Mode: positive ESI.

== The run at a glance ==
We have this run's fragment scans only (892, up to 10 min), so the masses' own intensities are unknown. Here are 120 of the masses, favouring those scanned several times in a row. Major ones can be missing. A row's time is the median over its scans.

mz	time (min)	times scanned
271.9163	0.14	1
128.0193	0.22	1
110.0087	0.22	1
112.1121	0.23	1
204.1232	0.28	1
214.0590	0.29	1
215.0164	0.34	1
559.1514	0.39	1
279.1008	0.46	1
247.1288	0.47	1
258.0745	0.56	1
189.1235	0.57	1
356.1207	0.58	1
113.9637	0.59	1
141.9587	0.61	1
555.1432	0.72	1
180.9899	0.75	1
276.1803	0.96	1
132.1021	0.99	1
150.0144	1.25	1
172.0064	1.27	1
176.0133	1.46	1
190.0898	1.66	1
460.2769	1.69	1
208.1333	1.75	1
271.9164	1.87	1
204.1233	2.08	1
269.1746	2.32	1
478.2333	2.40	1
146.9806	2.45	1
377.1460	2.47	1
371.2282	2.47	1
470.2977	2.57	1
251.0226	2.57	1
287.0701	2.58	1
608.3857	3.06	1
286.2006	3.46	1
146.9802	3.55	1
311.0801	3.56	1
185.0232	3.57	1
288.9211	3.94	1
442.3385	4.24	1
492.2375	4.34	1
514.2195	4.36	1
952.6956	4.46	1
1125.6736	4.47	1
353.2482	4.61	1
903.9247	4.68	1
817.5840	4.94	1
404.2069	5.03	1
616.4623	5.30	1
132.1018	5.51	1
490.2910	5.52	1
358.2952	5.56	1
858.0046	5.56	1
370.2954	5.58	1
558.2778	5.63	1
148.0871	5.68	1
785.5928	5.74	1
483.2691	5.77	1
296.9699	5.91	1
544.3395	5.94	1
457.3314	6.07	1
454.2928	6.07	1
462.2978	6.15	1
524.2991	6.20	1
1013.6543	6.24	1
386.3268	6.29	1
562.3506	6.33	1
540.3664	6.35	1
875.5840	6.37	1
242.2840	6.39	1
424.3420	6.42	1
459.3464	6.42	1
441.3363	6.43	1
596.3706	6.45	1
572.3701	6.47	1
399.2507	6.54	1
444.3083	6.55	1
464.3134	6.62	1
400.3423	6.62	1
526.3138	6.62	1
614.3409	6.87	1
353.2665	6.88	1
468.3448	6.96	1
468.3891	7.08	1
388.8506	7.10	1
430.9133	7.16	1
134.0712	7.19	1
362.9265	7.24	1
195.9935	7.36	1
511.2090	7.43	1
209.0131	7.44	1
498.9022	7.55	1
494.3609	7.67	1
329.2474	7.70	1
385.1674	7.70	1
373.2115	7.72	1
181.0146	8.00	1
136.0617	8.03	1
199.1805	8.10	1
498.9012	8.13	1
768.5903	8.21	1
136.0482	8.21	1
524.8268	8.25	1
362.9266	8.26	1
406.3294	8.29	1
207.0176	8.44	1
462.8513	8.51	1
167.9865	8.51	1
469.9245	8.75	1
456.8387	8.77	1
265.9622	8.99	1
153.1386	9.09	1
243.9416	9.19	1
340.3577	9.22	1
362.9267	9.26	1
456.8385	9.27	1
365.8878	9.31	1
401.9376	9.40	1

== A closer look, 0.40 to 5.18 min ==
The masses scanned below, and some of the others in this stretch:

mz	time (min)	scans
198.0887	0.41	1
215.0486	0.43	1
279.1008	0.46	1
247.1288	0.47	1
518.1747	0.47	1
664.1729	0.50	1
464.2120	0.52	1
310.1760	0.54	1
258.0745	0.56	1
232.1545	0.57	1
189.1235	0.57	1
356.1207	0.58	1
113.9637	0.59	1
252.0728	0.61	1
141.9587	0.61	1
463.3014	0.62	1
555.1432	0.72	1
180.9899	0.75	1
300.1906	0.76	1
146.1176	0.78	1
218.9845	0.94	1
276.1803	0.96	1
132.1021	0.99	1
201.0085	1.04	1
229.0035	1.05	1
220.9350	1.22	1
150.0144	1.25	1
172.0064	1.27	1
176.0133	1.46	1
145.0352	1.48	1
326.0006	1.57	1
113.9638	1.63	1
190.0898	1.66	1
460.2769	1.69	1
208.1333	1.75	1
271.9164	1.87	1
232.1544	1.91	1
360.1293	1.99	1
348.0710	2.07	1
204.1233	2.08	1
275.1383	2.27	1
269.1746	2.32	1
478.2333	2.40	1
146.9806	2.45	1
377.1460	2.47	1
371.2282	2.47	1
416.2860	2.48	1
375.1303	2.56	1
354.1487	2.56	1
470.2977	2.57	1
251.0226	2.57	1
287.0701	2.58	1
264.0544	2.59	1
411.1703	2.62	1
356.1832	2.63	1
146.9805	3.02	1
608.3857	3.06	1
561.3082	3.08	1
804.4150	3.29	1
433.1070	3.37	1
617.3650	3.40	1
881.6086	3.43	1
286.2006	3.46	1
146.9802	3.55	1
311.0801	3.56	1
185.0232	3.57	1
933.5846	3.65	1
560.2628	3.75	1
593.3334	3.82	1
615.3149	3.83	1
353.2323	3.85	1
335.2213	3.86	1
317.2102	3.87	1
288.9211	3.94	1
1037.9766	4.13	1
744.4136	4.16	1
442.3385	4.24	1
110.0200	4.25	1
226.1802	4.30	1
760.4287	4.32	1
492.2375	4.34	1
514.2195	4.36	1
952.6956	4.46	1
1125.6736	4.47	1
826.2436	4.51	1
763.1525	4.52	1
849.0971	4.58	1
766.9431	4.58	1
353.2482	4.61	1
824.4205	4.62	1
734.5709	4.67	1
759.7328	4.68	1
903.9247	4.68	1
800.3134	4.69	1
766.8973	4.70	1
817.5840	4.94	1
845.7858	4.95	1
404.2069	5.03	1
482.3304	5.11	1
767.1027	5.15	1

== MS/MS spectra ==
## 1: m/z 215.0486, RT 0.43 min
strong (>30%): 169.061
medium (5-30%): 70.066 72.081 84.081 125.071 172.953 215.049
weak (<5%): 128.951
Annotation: Best ion formula, uncertain: C8H11N2O3S+. The call may need more than this one scan. Estimated probability 0.66.
Fragment ions: 215.049 = C8H11N2O3S+ (precursor) | 169.061 = C7H9N2O3+ (loss of CH2S) | 125.071 = C6H9N2O+ (loss of C2H2O2S) | 84.081 = C5H10N+ (loss of C3HNO3S) | 70.066 = C4H8N+ (loss of C4H3NO3S)

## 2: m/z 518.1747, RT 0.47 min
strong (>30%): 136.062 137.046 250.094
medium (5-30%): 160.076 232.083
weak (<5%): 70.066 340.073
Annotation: Low-mass fragments fit 137.046 C5H5N4O+, 136.062 C5H6N5+. Commonly read as 136.062 (protonated adenine), though other structures fit.

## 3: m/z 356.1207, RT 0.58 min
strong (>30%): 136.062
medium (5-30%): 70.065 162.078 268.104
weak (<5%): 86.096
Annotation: Best ion formula, uncertain: C13H18N5O7+. Estimated probability 0.64.
Fragment ions: 268.104 = C10H14N5O4+ (loss of C3H4O3) | 162.078 = C7H8N5+ (loss of C6H10O7) | 136.062 = C5H6N5+ | 86.096 = C5H12N+ | 70.065 = C4H8N+
Candidates for C13H17N5O7 [M+H]+, with the chance of each: O=C(Nc1ncnc2c1ncn2C1OC(CO)C(O)C1O)C(O)CO (in silico) (13%) | not listed (87%)

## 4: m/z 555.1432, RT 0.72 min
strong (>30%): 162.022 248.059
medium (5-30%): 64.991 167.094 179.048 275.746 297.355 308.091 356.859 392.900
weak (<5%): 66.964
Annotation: Candidate ion formulas, none certain: C27H27N2O9S+ 0.24.

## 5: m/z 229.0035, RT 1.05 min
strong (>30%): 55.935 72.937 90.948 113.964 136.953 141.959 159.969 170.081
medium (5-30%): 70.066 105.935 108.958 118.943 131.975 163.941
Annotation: Reads as inorganic or metal-containing ion. Estimated probability 0.80.

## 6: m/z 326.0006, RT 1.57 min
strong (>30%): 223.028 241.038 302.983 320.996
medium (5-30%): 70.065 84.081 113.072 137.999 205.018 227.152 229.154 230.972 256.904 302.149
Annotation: Low-mass fragments fit 84.081 C5H10N+, 70.065 C4H8N+.

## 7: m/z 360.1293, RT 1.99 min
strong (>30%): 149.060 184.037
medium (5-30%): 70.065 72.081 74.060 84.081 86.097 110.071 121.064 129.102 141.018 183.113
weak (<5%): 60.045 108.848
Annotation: Low-mass fragments fit 129.102 C6H13N2O+, 110.071 C5H8N3+, 86.097 C5H12N+, 84.081 C5H10N+, 74.060 C3H8NO+, 72.081 C4H10N+, 70.065 C4H8N+. Commonly read as 70.065 (proline immonium), though other structures fit.

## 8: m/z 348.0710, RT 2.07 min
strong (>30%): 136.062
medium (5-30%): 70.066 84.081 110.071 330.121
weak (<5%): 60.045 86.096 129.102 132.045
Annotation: Tentatively adenosine 5'-monophosphate, Nc1ncnc2c1ncn2C1OC(COP(=O)(O)O)C(O)C1O (C10H14N5O7P, [M+H]+). Estimated probability 0.61.
Fragment ions: 136.062 = C5H6N5+ | 132.045 = C8H6NO+ | 129.102 = C6H13N2O+ | 110.071 = C5H8N3+ | 86.096 = C5H12N+ | 84.081 = C5H10N+ | 70.066 = C4H8N+ | 60.045 = C2H6NO+
Candidates for C10H14N5O7P [M+H]+, with the chance of each: adenosine 5'-monophosphate, Nc1ncnc2c1ncn2C1OC(COP(=O)(O)O)C(O)C1O (61%) | 2'-Adenylic acid, Nc1ncnc2c1ncn2C1OC(CO)C(O)C1OP(=O)(O)O (3%) | not listed (36%)

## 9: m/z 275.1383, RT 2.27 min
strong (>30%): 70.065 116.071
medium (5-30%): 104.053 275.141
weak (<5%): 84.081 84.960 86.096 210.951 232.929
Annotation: Best ion formula, uncertain: C15H19N2O3+. Estimated probability 0.73.
Fragment ions: 275.141 = C15H19N2O3+ (precursor) | 116.071 = C5H10NO2+ (loss of C10H9NO) | 86.096 = C5H12N+ (loss of C10H7NO3) | 84.081 = C5H10N+ (loss of C10H9NO3) | 70.065 = C4H8N+
Candidates for C15H18N2O3 [M+H]+, with the chance of each: O=C(O)C1Cc2ccccc2CN1C(=O)C1CCCN1 (9%) | O=C(NC1(C(=O)O)Cc2ccccc2C1)C1CCCN1 (in silico) (4%) | not listed (87%)

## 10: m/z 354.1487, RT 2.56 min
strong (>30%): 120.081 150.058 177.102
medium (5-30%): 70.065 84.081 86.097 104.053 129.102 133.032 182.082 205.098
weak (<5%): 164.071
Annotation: Ion C16H24N3O4S+, likely [M+H]+ of C16H23N3O4S; structure open. Estimated probability 0.91. Class: Carboxylic acids and derivatives. This scan alone may not settle the call.
Fragment ions: 205.098 = C11H13N2O2+ (loss of C5H11NO2S) | 182.082 = C9H12NO3+ (loss of C7H12N2OS) | 177.102 = C10H13N2O+ (loss of C6H11NO3S) | 164.071 = C9H10NO2+ (loss of C7H14N2O2S) | 150.058 = C5H12NO2S+ | 133.032 = C5H9O2S+ | 129.102 = C6H13N2O+ | 120.081 = C8H10N+ | 104.053 = C4H10NS+ | 86.097 = C5H12N+ | 84.081 = C5H10N+ | 70.065 = C4H8N+

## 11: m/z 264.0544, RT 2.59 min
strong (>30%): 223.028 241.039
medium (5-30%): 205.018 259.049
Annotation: Reads as metal adduct ion. Estimated probability 0.55.

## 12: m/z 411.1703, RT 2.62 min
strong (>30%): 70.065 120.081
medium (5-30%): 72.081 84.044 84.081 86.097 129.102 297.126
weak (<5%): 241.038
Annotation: Low-mass fragments fit 129.102 C6H13N2O+, 120.081 C8H10N+, 86.097 C5H12N+, 84.081 C5H10N+, 84.044 C4H6NO+, 72.081 C4H10N+, 70.065 C4H8N+. Commonly read as 120.081 (phenylalanine immonium), 86.097 (leucine or isoleucine immonium), 70.065 (proline immonium), though other structures fit.

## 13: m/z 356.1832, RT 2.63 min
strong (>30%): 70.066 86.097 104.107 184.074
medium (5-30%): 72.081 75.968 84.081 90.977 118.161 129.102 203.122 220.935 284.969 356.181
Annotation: Candidate ion formulas, none certain: C14H31NO7P+ 0.59. The first would be C14H30NO7P as [M+H]+. Under C14H31NO7P+: assigned product ions: 184.074 C5H15NO4P+, 104.107 C5H14NO+, 86.097 C5H12N+, 84.081 C5H10N+, 72.081 C4H10N+, 70.066 C4H8N+.

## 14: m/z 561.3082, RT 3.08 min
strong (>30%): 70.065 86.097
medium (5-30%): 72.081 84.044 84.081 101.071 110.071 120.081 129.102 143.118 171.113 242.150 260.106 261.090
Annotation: Low-mass fragments fit 171.113 C8H15N2O2+, 143.118 C7H15N2O+, 129.102 C6H13N2O+, 120.081 C8H10N+, 110.071 C5H8N3+, 101.071 C4H9N2O+, 86.097 C5H12N+, 84.081 C5H10N+, 84.044 C4H6NO+, 72.081 C4H10N+, 70.065 C4H8N+. Commonly read as 120.081 (phenylalanine immonium), 86.097 (leucine or isoleucine immonium), 84.081 (lysine or pipecolate immonium), though other structures fit.

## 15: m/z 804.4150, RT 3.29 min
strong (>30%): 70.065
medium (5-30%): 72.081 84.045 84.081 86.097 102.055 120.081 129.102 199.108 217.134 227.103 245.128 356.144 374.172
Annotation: Best ion formula, uncertain: C38H58N7O12+. Estimated probability 0.74.
Fragment ions: 356.144 = C27H18N+ | 245.128 = C14H17N2O2+ | 227.103 = C10H15N2O4+ | 217.134 = C13H17N2O+ | 199.108 = C9H15N2O3+ | 129.102 = C6H13N2O+ | 120.081 = C8H10N+ | 102.055 = C4H8NO2+ | 86.097 = C5H12N+ | 84.081 = C5H10N+ | 84.045 = C4H6NO+ | 72.081 = C4H10N+ | 70.065 = C4H8N+

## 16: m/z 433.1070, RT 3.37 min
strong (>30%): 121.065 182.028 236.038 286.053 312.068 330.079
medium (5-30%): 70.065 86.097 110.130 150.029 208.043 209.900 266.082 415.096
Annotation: Neutral losses: H2O to 415.096. Low-mass fragments fit 121.065 C8H9O+, 86.097 C5H12N+, 70.065 C4H8N+. Candidate ion formulas, none certain: C20H21N2O7S+ 0.32.

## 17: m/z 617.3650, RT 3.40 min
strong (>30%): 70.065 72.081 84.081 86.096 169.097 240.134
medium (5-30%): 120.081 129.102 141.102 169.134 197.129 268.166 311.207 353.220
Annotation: Ion C31H49N6O7+, likely [M+H]+ of C31H48N6O7; structure open. This scan alone may not settle the call. Estimated probability 0.73.
Fragment ions: 268.166 = C13H22N3O3+ | 240.134 = C11H18N3O3+ | 197.129 = C10H17N2O2+ | 169.134 = C9H17N2O+ | 169.097 = C8H13N2O2+ | 141.102 = C7H13N2O+ | 129.102 = C6H13N2O+ | 120.081 = C8H10N+ | 86.096 = C5H12N+ | 84.081 = C5H10N+ | 72.081 = C4H10N+ | 70.065 = C4H8N+

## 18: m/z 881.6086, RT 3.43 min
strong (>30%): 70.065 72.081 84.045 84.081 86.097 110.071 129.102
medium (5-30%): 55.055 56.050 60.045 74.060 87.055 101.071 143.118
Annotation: Ion C44H81N8O10+, likely [2M+H]+ of C22H40N4O5; structure open. Another ion of the same compound would help confirm this. Estimated probability 0.83.
Fragment ions: 143.118 = C7H15N2O+ | 129.102 = C6H13N2O+ | 110.071 = C5H8N3+ | 101.071 = C4H9N2O+ | 87.055 = C3H7N2O+ | 86.097 = C5H12N+ | 84.081 = C5H10N+ | 84.045 = C4H6NO+ | 74.060 = C3H8NO+ | 72.081 = C4H10N+ | 70.065 = C4H8N+ | 60.045 = C2H6NO+ | 56.050 = C3H6N+ | 55.055 = C4H7+

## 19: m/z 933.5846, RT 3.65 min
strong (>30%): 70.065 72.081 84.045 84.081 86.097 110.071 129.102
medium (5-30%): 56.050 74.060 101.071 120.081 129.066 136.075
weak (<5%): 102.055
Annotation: Low-mass fragments fit 129.102 C6H13N2O+, 129.066 C5H9N2O2+, 120.081 C8H10N+, 110.071 C5H8N3+, 101.071 C4H9N2O+, 86.097 C5H12N+, 84.081 C5H10N+, 84.045 C4H6NO+, 74.060 C3H8NO+, 72.081 C4H10N+, 70.065 C4H8N+, 56.050 C3H6N+. Commonly read as 110.071 (histidine immonium), 86.097 (leucine or isoleucine immonium), 84.081 (lysine or pipecolate immonium), though other structures fit.

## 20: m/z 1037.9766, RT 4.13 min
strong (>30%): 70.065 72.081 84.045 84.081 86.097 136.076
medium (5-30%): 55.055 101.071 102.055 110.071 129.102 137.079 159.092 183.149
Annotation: Low-mass fragments fit 159.092 C10H11N2+, 136.076 C8H10NO+, 129.102 C6H13N2O+, 110.071 C5H8N3+, 102.055 C4H8NO2+, 101.071 C4H9N2O+, 86.097 C5H12N+, 84.081 C5H10N+, 84.045 C4H6NO+, 72.081 C4H10N+, 70.065 C4H8N+, 55.055 C4H7+. Commonly read as 136.076 (tyrosine immonium), 86.097 (leucine or isoleucine immonium), 84.081 (lysine or pipecolate immonium), though other structures fit.

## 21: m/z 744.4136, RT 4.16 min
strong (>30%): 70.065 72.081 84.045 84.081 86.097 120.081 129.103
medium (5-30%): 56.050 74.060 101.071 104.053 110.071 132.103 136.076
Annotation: Low-mass fragments fit 136.076 C8H10NO+, 132.103 C6H14NO2+, 129.103 C6H13N2O+, 120.081 C8H10N+, 110.071 C5H8N3+, 101.071 C4H9N2O+, 86.097 C5H12N+, 84.081 C5H10N+, 84.045 C4H6NO+, 74.060 C3H8NO+, 72.081 C4H10N+, 70.065 C4H8N+, 56.050 C3H6N+. Commonly read as 120.081 (phenylalanine immonium), 110.071 (histidine immonium), 86.097 (leucine or isoleucine immonium), though other structures fit.

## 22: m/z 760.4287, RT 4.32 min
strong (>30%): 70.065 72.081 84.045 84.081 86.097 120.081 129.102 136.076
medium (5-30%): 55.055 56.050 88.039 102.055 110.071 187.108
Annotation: Low-mass fragments fit 136.076 C8H10NO+, 129.102 C6H13N2O+, 120.081 C8H10N+, 110.071 C5H8N3+, 102.055 C4H8NO2+, 88.039 C3H6NO2+, 86.097 C5H12N+, 84.081 C5H10N+, 84.045 C4H6NO+, 72.081 C4H10N+, 70.065 C4H8N+, 56.050 C3H6N+, 55.055 C4H7+. Commonly read as 136.076 (tyrosine immonium), 120.081 (phenylalanine immonium), 110.071 (histidine immonium), though other structures fit.

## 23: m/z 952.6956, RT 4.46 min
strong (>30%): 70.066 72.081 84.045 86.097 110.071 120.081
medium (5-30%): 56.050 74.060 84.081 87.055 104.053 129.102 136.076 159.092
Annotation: Low-mass fragments fit 159.092 C10H11N2+, 136.076 C8H10NO+, 129.102 C6H13N2O+, 120.081 C8H10N+, 110.071 C5H8N3+, 87.055 C3H7N2O+, 86.097 C5H12N+, 84.081 C5H10N+, 84.045 C4H6NO+, 74.060 C3H8NO+, 72.081 C4H10N+, 70.066 C4H8N+, 56.050 C3H6N+. Commonly read as 159.092 (tryptophan immonium), 136.076 (tyrosine immonium), 120.081 (phenylalanine immonium), though other structures fit.

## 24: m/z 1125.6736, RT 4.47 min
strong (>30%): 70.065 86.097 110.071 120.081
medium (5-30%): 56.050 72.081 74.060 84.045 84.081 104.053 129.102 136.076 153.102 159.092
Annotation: Low-mass fragments fit 159.092 C10H11N2+, 153.102 C8H13N2O+, 136.076 C8H10NO+, 129.102 C6H13N2O+, 120.081 C8H10N+, 110.071 C5H8N3+, 86.097 C5H12N+, 84.081 C5H10N+, 84.045 C4H6NO+, 74.060 C3H8NO+, 72.081 C4H10N+, 70.065 C4H8N+, 56.050 C3H6N+. Commonly read as 159.092 (tryptophan immonium), 120.081 (phenylalanine immonium), 110.071 (histidine immonium), though other structures fit.

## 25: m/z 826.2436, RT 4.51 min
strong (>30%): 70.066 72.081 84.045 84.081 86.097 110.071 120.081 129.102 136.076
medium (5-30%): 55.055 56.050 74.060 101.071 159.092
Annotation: Low-mass fragments fit 159.092 C10H11N2+, 136.076 C8H10NO+, 129.102 C6H13N2O+, 120.081 C8H10N+, 110.071 C5H8N3+, 101.071 C4H9N2O+, 86.097 C5H12N+, 84.081 C5H10N+, 84.045 C4H6NO+, 74.060 C3H8NO+, 72.081 C4H10N+, 70.066 C4H8N+, 56.050 C3H6N+, 55.055 C4H7+. Commonly read as 159.092 (tryptophan immonium), 136.076 (tyrosine immonium), 120.081 (phenylalanine immonium), though other structures fit.

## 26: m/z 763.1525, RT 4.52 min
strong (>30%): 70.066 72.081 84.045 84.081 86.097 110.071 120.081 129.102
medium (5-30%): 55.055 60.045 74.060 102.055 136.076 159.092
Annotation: Low-mass fragments fit 159.092 C10H11N2+, 136.076 C8H10NO+, 129.102 C6H13N2O+, 120.081 C8H10N+, 110.071 C5H8N3+, 102.055 C4H8NO2+, 86.097 C5H12N+, 84.081 C5H10N+, 84.045 C4H6NO+, 74.060 C3H8NO+, 72.081 C4H10N+, 70.066 C4H8N+, 60.045 C2H6NO+, 55.055 C4H7+. Commonly read as 136.076 (tyrosine immonium), 120.081 (phenylalanine immonium), 110.071 (histidine immonium), though other structures fit.

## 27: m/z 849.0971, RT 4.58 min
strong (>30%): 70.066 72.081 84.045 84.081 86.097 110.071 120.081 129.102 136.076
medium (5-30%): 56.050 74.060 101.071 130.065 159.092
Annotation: Low-mass fragments fit 159.092 C10H11N2+, 136.076 C8H10NO+, 130.065 C9H8N+, 129.102 C6H13N2O+, 120.081 C8H10N+, 110.071 C5H8N3+, 101.071 C4H9N2O+, 86.097 C5H12N+, 84.081 C5H10N+, 84.045 C4H6NO+, 74.060 C3H8NO+, 72.081 C4H10N+, 70.066 C4H8N+, 56.050 C3H6N+. Commonly read as 159.092 (tryptophan immonium), 136.076 (tyrosine immonium), 120.081 (phenylalanine immonium), though other structures fit.

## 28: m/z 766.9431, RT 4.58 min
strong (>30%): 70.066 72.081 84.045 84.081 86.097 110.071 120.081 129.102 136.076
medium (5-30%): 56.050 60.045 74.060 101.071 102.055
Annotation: Low-mass fragments fit 136.076 C8H10NO+, 129.102 C6H13N2O+, 120.081 C8H10N+, 110.071 C5H8N3+, 102.055 C4H8NO2+, 101.071 C4H9N2O+, 86.097 C5H12N+, 84.081 C5H10N+, 84.045 C4H6NO+, 74.060 C3H8NO+, 72.081 C4H10N+, 70.066 C4H8N+, 60.045 C2H6NO+, 56.050 C3H6N+. Commonly read as 136.076 (tyrosine immonium), 120.081 (phenylalanine immonium), 110.071 (histidine immonium), though other structures fit.

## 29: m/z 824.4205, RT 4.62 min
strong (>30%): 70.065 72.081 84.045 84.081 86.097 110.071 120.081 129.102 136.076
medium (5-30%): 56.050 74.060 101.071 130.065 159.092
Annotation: Low-mass fragments fit 159.092 C10H11N2+, 136.076 C8H10NO+, 130.065 C9H8N+, 129.102 C6H13N2O+, 120.081 C8H10N+, 110.071 C5H8N3+, 101.071 C4H9N2O+, 86.097 C5H12N+, 84.081 C5H10N+, 84.045 C4H6NO+, 74.060 C3H8NO+, 72.081 C4H10N+, 70.065 C4H8N+, 56.050 C3H6N+. Commonly read as 136.076 (tyrosine immonium), 120.081 (phenylalanine immonium), 110.071 (histidine immonium), though other structures fit.

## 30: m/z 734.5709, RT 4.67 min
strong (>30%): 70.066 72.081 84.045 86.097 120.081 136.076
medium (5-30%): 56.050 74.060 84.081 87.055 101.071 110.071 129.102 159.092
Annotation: Low-mass fragments fit 159.092 C10H11N2+, 136.076 C8H10NO+, 129.102 C6H13N2O+, 120.081 C8H10N+, 110.071 C5H8N3+, 101.071 C4H9N2O+, 87.055 C3H7N2O+, 86.097 C5H12N+, 84.081 C5H10N+, 84.045 C4H6NO+, 74.060 C3H8NO+, 72.081 C4H10N+, 70.066 C4H8N+, 56.050 C3H6N+. Commonly read as 136.076 (tyrosine immonium), 120.081 (phenylalanine immonium), 110.071 (histidine immonium), though other structures fit.

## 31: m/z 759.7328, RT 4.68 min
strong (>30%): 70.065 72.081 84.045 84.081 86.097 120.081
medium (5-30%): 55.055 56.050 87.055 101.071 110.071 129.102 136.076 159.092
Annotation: Candidate ion formulas, none certain: C49H95N2O3+ 0.71. The first would be C49H94N2O3 as [M+H]+. Under C49H95N2O3+: fragment formulas: 159.092 C10H11N2+, 136.076 C8H10NO+, 129.102 C6H13N2O+, 120.081 C8H10N+, 101.071 C4H9N2O+, 87.055 C3H7N2O+, 86.097 C5H12N+, 84.081 C5H10N+, 84.045 C4H6NO+, 72.081 C4H10N+, 70.065 C4H8N+, 56.050 C3H6N+, 55.055 C4H7+.

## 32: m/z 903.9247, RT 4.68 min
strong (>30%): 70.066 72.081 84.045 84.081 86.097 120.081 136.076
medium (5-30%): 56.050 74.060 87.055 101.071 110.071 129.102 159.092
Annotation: Low-mass fragments fit 159.092 C10H11N2+, 136.076 C8H10NO+, 129.102 C6H13N2O+, 120.081 C8H10N+, 110.071 C5H8N3+, 101.071 C4H9N2O+, 87.055 C3H7N2O+, 86.097 C5H12N+, 84.081 C5H10N+, 84.045 C4H6NO+, 74.060 C3H8NO+, 72.081 C4H10N+, 70.066 C4H8N+, 56.050 C3H6N+. Commonly read as 159.092 (tryptophan immonium), 136.076 (tyrosine immonium), 120.081 (phenylalanine immonium), though other structures fit.

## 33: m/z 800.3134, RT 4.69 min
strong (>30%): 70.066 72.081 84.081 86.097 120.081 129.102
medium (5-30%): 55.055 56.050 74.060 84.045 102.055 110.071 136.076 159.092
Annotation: Best ion formula, uncertain: C41H46N5O12+. Another ion of the same compound would help confirm this. Estimated probability 0.57.
Fragment ions: 159.092 = C10H11N2+ | 136.076 = C8H10NO+ | 129.102 = C6H13N2O+ | 120.081 = C8H10N+ | 110.071 = C5H8N3+ | 102.055 = C4H8NO2+ | 86.097 = C5H12N+ | 84.081 = C5H10N+ | 84.045 = C4H6NO+ | 74.060 = C3H8NO+ | 72.081 = C4H10N+ | 70.066 = C4H8N+ | 56.050 = C3H6N+ | 55.055 = C4H7+

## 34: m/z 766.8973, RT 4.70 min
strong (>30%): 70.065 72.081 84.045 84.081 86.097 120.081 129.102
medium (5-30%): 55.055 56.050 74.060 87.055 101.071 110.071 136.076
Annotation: Low-mass fragments fit 136.076 C8H10NO+, 129.102 C6H13N2O+, 120.081 C8H10N+, 110.071 C5H8N3+, 101.071 C4H9N2O+, 87.055 C3H7N2O+, 86.097 C5H12N+, 84.081 C5H10N+, 84.045 C4H6NO+, 74.060 C3H8NO+, 72.081 C4H10N+, 70.065 C4H8N+, 56.050 C3H6N+, 55.055 C4H7+. Commonly read as 136.076 (tyrosine immonium), 120.081 (phenylalanine immonium), 110.071 (histidine immonium), though other structures fit.

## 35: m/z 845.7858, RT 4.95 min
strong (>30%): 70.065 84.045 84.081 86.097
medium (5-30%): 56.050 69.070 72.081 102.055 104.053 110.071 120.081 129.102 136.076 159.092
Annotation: Low-mass fragments fit 159.092 C10H11N2+, 136.076 C8H10NO+, 129.102 C6H13N2O+, 120.081 C8H10N+, 110.071 C5H8N3+, 102.055 C4H8NO2+, 86.097 C5H12N+, 84.081 C5H10N+, 84.045 C4H6NO+, 72.081 C4H10N+, 70.065 C4H8N+, 69.070 C5H9+, 56.050 C3H6N+. Commonly read as 136.076 (tyrosine immonium), 120.081 (phenylalanine immonium), 110.071 (histidine immonium), though other structures fit.

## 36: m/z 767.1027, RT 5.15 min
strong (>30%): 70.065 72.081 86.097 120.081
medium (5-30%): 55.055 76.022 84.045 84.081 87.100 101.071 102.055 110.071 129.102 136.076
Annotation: Low-mass fragments fit 136.076 C8H10NO+, 129.102 C6H13N2O+, 120.081 C8H10N+, 110.071 C5H8N3+, 102.055 C4H8NO2+, 101.071 C4H9N2O+, 86.097 C5H12N+, 84.081 C5H10N+, 84.045 C4H6NO+, 72.081 C4H10N+, 70.065 C4H8N+, 55.055 C4H7+. Commonly read as 136.076 (tyrosine immonium), 120.081 (phenylalanine immonium), 110.071 (histidine immonium), though other structures fit.

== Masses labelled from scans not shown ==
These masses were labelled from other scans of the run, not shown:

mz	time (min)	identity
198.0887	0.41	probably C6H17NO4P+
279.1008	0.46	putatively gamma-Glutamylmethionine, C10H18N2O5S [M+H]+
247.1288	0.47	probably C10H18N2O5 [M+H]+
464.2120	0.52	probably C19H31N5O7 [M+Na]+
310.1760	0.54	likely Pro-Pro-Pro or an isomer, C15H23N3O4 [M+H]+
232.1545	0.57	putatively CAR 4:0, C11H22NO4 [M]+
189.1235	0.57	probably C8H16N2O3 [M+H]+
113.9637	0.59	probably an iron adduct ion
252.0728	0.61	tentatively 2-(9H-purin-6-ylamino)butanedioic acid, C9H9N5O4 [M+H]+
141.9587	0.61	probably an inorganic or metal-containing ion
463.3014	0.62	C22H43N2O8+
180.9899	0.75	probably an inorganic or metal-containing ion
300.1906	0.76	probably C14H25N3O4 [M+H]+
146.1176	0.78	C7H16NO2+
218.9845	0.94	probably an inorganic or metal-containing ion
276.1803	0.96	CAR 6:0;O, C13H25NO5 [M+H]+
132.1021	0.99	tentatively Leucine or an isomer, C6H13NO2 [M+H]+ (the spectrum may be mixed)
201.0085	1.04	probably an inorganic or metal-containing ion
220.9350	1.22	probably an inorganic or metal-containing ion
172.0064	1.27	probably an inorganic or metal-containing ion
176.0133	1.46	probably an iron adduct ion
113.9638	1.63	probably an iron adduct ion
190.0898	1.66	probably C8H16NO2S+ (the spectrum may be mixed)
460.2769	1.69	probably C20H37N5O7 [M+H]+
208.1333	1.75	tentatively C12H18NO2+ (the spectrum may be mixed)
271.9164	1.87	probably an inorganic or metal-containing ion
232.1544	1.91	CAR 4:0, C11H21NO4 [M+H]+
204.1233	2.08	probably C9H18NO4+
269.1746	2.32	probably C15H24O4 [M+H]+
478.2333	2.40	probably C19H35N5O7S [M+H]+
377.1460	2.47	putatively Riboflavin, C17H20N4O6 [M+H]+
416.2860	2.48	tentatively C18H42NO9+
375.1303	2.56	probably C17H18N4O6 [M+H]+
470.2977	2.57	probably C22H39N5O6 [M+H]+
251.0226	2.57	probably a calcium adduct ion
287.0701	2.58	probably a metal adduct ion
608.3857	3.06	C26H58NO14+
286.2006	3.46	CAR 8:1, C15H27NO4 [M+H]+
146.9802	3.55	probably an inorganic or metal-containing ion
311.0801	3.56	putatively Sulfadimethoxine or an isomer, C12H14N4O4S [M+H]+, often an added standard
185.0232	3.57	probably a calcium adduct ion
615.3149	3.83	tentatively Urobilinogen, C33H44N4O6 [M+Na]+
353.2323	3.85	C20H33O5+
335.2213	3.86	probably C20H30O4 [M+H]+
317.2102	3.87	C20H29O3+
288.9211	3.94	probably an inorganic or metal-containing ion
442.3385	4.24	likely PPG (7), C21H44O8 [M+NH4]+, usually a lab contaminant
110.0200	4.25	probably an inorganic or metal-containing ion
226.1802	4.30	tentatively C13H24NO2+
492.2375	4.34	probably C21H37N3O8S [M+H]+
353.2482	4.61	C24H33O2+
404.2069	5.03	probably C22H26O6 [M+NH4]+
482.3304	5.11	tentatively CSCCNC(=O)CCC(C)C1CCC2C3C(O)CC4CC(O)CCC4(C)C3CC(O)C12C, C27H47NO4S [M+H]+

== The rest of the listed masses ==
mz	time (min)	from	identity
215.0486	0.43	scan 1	tentatively C8H11N2O3S+
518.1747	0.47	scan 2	unlabelled
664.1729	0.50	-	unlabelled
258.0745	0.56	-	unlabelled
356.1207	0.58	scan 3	tentatively C13H18N5O7+
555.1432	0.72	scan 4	unlabelled
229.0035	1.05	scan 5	probably an inorganic or metal-containing ion
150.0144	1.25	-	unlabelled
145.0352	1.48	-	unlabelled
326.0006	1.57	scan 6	unlabelled
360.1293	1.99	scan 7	unlabelled
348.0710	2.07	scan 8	tentatively adenosine 5'-monophosphate, C10H14N5O7P [M+H]+
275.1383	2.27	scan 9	tentatively C15H19N2O3+
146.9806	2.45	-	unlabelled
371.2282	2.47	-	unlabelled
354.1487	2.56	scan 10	probably C16H23N3O4S [M+H]+
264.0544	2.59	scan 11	probably a metal adduct ion
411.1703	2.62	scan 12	unlabelled
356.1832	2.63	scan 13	unlabelled
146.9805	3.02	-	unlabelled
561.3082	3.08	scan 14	unlabelled
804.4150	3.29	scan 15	tentatively C38H58N7O12+
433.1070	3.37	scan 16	unlabelled
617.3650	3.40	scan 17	probably C31H48N6O7 [M+H]+
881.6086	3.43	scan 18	probably C22H40N4O5 [2M+H]+
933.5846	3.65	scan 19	unlabelled
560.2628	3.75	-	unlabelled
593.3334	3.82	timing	probably [M+H]+ of the molecule that gives 615.3149 (tentatively Urobilinogen)
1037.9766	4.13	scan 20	unlabelled
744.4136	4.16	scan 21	unlabelled
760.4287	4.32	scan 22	unlabelled
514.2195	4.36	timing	probably [M+Na]+ of the molecule that gives 492.2375 (C21H37N3O8S)
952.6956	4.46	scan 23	unlabelled
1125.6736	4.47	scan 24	unlabelled
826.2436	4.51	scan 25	unlabelled
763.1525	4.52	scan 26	unlabelled
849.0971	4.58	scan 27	unlabelled
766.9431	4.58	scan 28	unlabelled
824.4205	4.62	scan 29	unlabelled
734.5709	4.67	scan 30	unlabelled
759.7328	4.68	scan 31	unlabelled
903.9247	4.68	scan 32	unlabelled
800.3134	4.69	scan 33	tentatively C41H46N5O12+
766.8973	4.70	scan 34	unlabelled
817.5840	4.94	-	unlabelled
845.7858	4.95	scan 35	unlabelled
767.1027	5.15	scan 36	unlabelled

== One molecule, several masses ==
- At 3.83 min, 2 masses probably come from one molecule, tentatively Urobilinogen (C33H44N4O6): 615.3149 [M+Na]+ and 593.3334 [M+H]+.
- At 4.34 min, 2 masses probably come from one molecule, C21H37N3O8S: 492.2375 [M+H]+ and 514.2195 [M+Na]+.